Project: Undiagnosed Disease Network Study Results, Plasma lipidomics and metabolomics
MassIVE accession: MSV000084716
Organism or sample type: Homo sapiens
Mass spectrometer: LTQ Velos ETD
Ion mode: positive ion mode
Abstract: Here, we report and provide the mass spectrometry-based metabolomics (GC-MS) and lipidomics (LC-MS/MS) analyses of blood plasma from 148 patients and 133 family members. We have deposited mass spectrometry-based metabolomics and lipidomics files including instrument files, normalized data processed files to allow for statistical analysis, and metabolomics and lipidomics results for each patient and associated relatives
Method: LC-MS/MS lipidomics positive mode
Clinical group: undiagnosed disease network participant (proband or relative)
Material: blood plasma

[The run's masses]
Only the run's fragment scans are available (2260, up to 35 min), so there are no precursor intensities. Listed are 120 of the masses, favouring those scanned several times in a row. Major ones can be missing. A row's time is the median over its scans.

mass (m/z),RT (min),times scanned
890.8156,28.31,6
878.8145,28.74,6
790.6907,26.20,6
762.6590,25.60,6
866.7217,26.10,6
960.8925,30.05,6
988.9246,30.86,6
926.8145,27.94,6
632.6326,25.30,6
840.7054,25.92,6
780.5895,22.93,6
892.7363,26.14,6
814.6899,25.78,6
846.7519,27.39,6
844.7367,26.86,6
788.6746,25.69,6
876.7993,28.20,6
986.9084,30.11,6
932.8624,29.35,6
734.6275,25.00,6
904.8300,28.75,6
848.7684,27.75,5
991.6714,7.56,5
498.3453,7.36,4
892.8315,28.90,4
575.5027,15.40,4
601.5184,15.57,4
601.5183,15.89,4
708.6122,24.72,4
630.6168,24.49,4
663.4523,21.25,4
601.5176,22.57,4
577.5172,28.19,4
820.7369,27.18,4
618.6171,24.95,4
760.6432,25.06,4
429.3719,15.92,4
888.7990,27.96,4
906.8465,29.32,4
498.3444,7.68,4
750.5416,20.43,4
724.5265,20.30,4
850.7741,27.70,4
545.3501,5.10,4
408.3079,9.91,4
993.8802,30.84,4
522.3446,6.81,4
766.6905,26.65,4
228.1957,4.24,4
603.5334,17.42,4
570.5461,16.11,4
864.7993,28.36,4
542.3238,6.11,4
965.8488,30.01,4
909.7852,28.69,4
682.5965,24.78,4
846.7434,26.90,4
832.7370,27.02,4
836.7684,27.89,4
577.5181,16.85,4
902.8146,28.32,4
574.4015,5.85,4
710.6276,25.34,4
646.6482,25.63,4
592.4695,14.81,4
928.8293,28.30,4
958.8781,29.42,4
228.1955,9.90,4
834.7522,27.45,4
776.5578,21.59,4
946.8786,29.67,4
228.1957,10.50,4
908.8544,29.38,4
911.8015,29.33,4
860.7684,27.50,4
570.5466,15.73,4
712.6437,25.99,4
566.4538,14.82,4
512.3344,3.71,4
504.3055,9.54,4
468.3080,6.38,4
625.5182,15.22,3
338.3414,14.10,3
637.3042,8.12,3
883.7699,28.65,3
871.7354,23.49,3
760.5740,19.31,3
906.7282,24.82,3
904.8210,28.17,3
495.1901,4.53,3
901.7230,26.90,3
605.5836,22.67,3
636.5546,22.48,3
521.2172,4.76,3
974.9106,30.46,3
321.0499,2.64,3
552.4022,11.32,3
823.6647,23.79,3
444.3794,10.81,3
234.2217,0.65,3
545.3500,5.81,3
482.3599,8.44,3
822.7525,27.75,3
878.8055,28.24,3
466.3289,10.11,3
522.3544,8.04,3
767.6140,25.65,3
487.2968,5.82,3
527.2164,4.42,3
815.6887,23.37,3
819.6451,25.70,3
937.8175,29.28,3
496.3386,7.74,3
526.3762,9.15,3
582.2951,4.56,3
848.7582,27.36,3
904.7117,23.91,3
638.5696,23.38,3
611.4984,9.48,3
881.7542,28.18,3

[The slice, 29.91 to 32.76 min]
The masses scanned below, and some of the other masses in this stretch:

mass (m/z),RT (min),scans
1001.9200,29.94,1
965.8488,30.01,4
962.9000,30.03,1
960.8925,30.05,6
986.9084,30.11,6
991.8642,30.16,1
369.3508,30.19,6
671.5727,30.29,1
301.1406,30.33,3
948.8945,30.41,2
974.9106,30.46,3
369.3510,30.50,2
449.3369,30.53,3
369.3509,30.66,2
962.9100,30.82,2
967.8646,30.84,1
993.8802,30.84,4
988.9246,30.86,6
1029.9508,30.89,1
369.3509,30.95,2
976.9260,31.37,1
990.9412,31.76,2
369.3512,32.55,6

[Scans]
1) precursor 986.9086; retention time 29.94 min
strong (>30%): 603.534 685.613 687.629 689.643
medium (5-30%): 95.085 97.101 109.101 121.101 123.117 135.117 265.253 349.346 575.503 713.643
Level 3: TG 60:3 | C63H116O6 | [M+NH4]+.
Peak assignments: 713.643 C47H85O4+; 689.643 C45H85O4+; 687.629 C45H83O4+; 685.613 C45H81O4+; 603.534 C39H71O4+; 575.503 C37H67O4+; 349.346 C24H45O+; 265.253 C18H33O+; 135.117 C10H15+; 123.117 C9H15+; 121.101 C9H13+; 109.101 C8H13+; 97.101 C7H13+; 95.085 C7H11+

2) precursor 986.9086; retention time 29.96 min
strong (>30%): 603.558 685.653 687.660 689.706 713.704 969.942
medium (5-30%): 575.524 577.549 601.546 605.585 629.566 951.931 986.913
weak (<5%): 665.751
Best ion formula, uncertain: C63H120NO6+.

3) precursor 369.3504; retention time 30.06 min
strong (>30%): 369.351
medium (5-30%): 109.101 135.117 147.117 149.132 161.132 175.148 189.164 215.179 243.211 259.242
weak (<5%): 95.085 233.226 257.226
Composition C27H45+; not identified further. Likely class: Steroids and steroid derivatives.
Peak assignments: 369.351 C27H45+ (precursor); 259.242 C19H31+ (C8H14 lost); 257.226 C19H29+ (C8H16 lost); 243.211 C18H27+ (C9H18 lost); 233.226 C17H29+ (C10H16 lost); 215.179 C16H23+ (C11H22 lost); 189.164 C14H21+ (C13H24 lost); 175.148 C13H19+ (C14H26 lost); 161.132 C12H17+; 149.132 C11H17+; 147.117 C11H15+; 135.117 C10H15+; 109.101 C8H13+; 95.085 C7H11+

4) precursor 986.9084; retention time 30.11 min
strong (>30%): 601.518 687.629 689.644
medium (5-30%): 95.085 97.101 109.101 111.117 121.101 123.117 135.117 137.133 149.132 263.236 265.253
triacylglycerol; TG 60:3; C63H116O6; [M+NH4]+.
Peak assignments: 689.644 C45H85O4+; 687.629 C45H83O4+; 601.518 C39H69O4+; 265.253 C18H33O+; 263.236 C18H31O+; 149.132 C11H17+; 137.133 C10H17+; 135.117 C10H15+; 123.117 C9H15+; 121.101 C9H13+; 111.117 C8H15+; 109.101 C8H13+; 97.101 C7H13+; 95.085 C7H11+

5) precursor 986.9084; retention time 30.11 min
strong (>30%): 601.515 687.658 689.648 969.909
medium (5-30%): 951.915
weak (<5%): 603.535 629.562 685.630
Composition C63H120NO6+; not identified further. This scan alone may not settle the call.

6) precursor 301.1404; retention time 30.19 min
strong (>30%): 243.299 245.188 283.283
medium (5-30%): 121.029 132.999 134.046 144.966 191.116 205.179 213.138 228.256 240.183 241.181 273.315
Best ion formula, uncertain: C16H22NaO4+. This scan alone may not settle the call.

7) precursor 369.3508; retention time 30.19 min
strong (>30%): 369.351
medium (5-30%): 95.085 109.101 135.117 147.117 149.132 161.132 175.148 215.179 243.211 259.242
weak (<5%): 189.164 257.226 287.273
Composition C27H45+; not identified further. Likely class: Steroids and steroid derivatives.
Peak assignments: 369.351 C27H45+ (precursor); 287.273 C21H35+ (C6H10 lost); 259.242 C19H31+ (C8H14 lost); 257.226 C19H29+ (C8H16 lost); 243.211 C18H27+ (C9H18 lost); 215.179 C16H23+ (C11H22 lost); 189.164 C14H21+ (C13H24 lost); 175.148 C13H19+ (C14H26 lost); 161.132 C12H17+; 149.132 C11H17+; 147.117 C11H15+; 135.117 C10H15+; 109.101 C8H13+; 95.085 C7H11+

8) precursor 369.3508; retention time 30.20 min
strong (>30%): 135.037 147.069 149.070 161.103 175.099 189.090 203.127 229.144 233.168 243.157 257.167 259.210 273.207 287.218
Composition C27H45+; not identified further. This scan alone may not settle the call. Much of the strong signal is not assigned to this ion.

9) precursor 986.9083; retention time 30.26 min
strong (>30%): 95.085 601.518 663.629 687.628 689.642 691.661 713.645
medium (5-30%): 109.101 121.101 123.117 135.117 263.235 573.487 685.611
Lipid: TG 60:3 (C63H116O6, [M+NH4]+).
Peak assignments: 713.645 C47H85O4+; 691.661 C45H87O4+; 689.642 C45H85O4+; 687.628 C45H83O4+; 685.611 C45H81O4+; 663.629 C43H83O4+; 601.518 C39H69O4+; 573.487 C37H65O4+; 135.117 C10H15+; 123.117 C9H15+; 121.101 C9H13+; 109.101 C8H13+; 95.085 C7H11+

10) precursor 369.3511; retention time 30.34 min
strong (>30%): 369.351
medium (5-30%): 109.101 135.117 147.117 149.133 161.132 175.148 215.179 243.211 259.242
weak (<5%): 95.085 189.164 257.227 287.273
Composition C27H45+; not identified further. Likely class: Steroids and steroid derivatives.
Peak assignments: 369.351 C27H45+ (precursor); 287.273 C21H35+ (C6H10 lost); 259.242 C19H31+ (C8H14 lost); 257.227 C19H29+ (C8H16 lost); 243.211 C18H27+ (C9H18 lost); 215.179 C16H23+ (C11H22 lost); 189.164 C14H21+ (C13H24 lost); 175.148 C13H19+ (C14H26 lost); 161.132 C12H17+; 149.133 C11H17+; 147.117 C11H15+; 135.117 C10H15+; 109.101 C8H13+; 95.085 C7H11+

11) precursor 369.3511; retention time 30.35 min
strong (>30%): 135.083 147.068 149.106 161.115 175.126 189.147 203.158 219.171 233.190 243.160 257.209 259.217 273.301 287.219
Best ion formula, uncertain: C27H45+. This scan alone may not settle the call. Much of the strong signal is not assigned to this ion.

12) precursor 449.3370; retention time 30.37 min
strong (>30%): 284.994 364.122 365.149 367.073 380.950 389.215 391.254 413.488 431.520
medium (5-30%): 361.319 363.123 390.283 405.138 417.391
Best ion formula, uncertain: C26H45N2O4+. This scan alone may not settle the call. Much of the strong signal is not assigned to this ion.

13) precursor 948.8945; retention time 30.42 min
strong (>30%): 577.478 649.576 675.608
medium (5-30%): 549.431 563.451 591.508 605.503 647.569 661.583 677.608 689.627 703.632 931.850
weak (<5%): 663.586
Ion C60H118NO6+, likely [M+NH4]+ of C60H114O6; structure open. Much of the strong signal is not assigned to this ion.

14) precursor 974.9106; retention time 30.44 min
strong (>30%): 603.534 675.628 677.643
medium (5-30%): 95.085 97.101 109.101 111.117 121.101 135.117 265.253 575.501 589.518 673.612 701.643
Level 3: TG 59:2 | C62H116O6 | [M+NH4]+. Sum composition; the individual chains are not resolved.
Peak assignments: 701.643 C46H85O4+; 677.643 C44H85O4+; 675.628 C44H83O4+; 673.612 C44H81O4+; 603.534 C39H71O4+; 589.518 C38H69O4+; 575.501 C37H67O4+; 265.253 C18H33O+; 135.117 C10H15+; 121.101 C9H13+; 111.117 C8H15+; 109.101 C8H13+; 97.101 C7H13+; 95.085 C7H11+

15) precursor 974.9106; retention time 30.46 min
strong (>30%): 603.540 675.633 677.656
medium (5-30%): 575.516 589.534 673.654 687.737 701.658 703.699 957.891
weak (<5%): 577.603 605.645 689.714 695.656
Composition C62H120NO6+; not identified further.

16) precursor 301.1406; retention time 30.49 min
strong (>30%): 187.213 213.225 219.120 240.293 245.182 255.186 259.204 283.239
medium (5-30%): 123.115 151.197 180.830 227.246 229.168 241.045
Best ion formula, uncertain: C16H22NaO4+. This scan alone may not settle the call.

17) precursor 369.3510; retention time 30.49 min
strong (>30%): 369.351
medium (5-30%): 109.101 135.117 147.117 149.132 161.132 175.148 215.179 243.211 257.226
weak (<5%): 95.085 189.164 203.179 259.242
Composition C27H45+; not identified further. Likely class: Steroids and steroid derivatives.
Peak assignments: 369.351 C27H45+ (precursor); 259.242 C19H31+ (C8H14 lost); 257.226 C19H29+ (C8H16 lost); 243.211 C18H27+ (C9H18 lost); 215.179 C16H23+ (C11H22 lost); 203.179 C15H23+ (C12H22 lost); 189.164 C14H21+ (C13H24 lost); 175.148 C13H19+ (C14H26 lost); 161.132 C12H17+; 149.132 C11H17+; 147.117 C11H15+; 135.117 C10H15+; 109.101 C8H13+; 95.085 C7H11+

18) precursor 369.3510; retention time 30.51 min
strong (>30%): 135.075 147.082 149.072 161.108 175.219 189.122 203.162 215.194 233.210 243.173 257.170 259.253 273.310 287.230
Composition C27H45+; not identified further. This scan alone may not settle the call. Much of the strong signal is not assigned to this ion.

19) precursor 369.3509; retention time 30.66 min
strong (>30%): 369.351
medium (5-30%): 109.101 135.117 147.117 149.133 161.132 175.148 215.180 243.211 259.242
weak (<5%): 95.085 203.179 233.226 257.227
Composition C27H45+; not identified further. Likely class: Steroids and steroid derivatives.
Peak assignments: 369.351 C27H45+ (precursor); 259.242 C19H31+ (C8H14 lost); 257.227 C19H29+ (C8H16 lost); 243.211 C18H27+ (C9H18 lost); 233.226 C17H29+ (C10H16 lost); 215.180 C16H23+ (C11H22 lost); 203.179 C15H23+ (C12H22 lost); 175.148 C13H19+ (C14H26 lost); 161.132 C12H17+; 149.133 C11H17+; 147.117 C11H15+; 135.117 C10H15+; 109.101 C8H13+; 95.085 C7H11+

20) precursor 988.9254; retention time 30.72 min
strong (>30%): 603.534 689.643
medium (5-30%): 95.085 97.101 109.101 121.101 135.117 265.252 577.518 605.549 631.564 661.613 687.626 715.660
[M+NH4]+ of TG 60:2, C63H118O6 (rule-based lipid annotation). Sum composition; the individual chains are not resolved.
Peak assignments: 715.660 C47H87O4+; 689.643 C45H85O4+; 687.626 C45H83O4+; 661.613 C43H81O4+; 631.564 C41H75O4+; 605.549 C39H73O4+; 603.534 C39H71O4+; 577.518 C37H69O4+; 265.252 C18H33O+; 135.117 C10H15+; 121.101 C9H13+; 109.101 C8H13+; 97.101 C7H13+; 95.085 C7H11+

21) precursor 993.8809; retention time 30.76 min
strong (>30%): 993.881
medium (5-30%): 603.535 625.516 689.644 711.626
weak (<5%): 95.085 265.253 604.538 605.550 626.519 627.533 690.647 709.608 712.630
Appears at about the same time as scan 20, and together they fit one molecule, C63H118O6, as [M+NH4]+ there and [M+Na]+ here. That would make the ion C63H118NaO6+.
Peak assignments: 993.881 C63H118NaO6+ (precursor); 709.608 C45H82NaO4+; 625.516 C39H70NaO4+; 603.535 C39H71O4+; 265.253 C18H33O+; 95.085 C7H11+

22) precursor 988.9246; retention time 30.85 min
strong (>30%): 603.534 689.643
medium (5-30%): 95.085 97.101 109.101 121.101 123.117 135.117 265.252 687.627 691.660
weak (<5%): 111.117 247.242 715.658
Level 3: TG 60:2 | C63H118O6 | [M+NH4]+.
Peak assignments: 691.660 C45H87O4+; 689.643 C45H85O4+; 687.627 C45H83O4+; 603.534 C39H71O4+; 265.252 C18H33O+; 247.242 C18H31+; 135.117 C10H15+; 123.117 C9H15+; 121.101 C9H13+; 111.117 C8H15+; 109.101 C8H13+; 97.101 C7H13+; 95.085 C7H11+

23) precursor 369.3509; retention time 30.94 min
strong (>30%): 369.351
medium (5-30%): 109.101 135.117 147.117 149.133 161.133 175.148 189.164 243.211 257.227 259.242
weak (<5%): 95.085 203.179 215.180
Composition C27H45+; not identified further. Likely class: Steroids and steroid derivatives.
Peak assignments: 369.351 C27H45+ (precursor); 259.242 C19H31+ (C8H14 lost); 257.227 C19H29+ (C8H16 lost); 243.211 C18H27+ (C9H18 lost); 215.180 C16H23+ (C11H22 lost); 203.179 C15H23+ (C12H22 lost); 189.164 C14H21+ (C13H24 lost); 175.148 C13H19+ (C14H26 lost); 161.133 C12H17+; 149.133 C11H17+; 147.117 C11H15+; 135.117 C10H15+; 109.101 C8H13+; 95.085 C7H11+

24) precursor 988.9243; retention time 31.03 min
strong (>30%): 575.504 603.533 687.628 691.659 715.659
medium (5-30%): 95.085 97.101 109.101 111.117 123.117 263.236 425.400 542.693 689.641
Level 3: TG 60:2 | C63H118O6 | [M+NH4]+.
Peak assignments: 715.659 C47H87O4+; 691.659 C45H87O4+; 689.641 C45H85O4+; 687.628 C45H83O4+; 603.533 C39H71O4+; 575.504 C37H67O4+; 425.400 C27H53O3+; 263.236 C18H31O+; 123.117 C9H15+; 111.117 C8H15+; 109.101 C8H13+; 97.101 C7H13+; 95.085 C7H11+

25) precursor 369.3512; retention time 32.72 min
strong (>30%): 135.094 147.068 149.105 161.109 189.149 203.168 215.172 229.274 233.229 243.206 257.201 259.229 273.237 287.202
Composition C27H45+; not identified further. This scan alone may not settle the call. Much of the strong signal is not assigned to this ion.

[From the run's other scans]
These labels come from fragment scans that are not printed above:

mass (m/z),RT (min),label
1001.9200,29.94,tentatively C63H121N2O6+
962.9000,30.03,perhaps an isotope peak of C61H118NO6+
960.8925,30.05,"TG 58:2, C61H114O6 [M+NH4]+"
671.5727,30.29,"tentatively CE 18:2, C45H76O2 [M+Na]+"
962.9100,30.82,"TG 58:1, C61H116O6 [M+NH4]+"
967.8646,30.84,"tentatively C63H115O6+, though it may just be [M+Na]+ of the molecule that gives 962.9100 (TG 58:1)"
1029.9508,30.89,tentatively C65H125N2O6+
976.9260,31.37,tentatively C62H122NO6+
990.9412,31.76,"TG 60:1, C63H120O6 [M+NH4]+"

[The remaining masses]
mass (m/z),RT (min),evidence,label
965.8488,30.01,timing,probably [M+Na]+ of the molecule that gives 960.8925 (TG 58:2)
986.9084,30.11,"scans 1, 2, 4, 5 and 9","TG 60:3, C63H116O6 [M+NH4]+"
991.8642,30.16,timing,probably [M+Na]+ of the molecule that gives 986.9084 (TG 60:3)
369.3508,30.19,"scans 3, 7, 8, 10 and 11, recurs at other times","C27H45+ (perhaps background, or a peak's tail)"
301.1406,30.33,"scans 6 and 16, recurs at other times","tentatively C16H22NaO4+ (perhaps background, or a peak's tail)"
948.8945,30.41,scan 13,probably C60H114O6 [M+NH4]+ (the spectrum may be mixed)
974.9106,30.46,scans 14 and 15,"TG 59:2, C62H116O6 [M+NH4]+"
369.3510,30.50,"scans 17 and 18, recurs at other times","C27H45+ (perhaps background, or a peak's tail)"
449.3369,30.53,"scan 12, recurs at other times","tentatively C26H45N2O4+ (the spectrum may be mixed) (perhaps background, or a peak's tail)"
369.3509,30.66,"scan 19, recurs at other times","C27H45+ (perhaps background, or a peak's tail)"
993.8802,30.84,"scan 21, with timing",probably [M+Na]+ of the molecule that gives 988.9246 (TG 60:2)
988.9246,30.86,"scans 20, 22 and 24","TG 60:2, C63H118O6 [M+NH4]+"
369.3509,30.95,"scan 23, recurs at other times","C27H45+ (perhaps background, or a peak's tail)"
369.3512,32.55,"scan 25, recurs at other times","probably C27H45+ (the spectrum may be mixed) (perhaps background, or a peak's tail)"

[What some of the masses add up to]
- At 30.05 min, 2 masses probably come from one molecule, TG 58:2 (C61H114O6): 960.8925 [M+NH4]+ and 965.8488 [M+Na]+.
- At 30.11 min, 2 masses probably come from one molecule, TG 60:3 (C63H116O6): 986.9084 [M+NH4]+ and 991.8642 [M+Na]+.
- At 30.86 min, 2 masses probably come from one molecule, TG 60:2 (C63H118O6): 988.9246 [M+NH4]+ and 993.8802 [M+Na]+.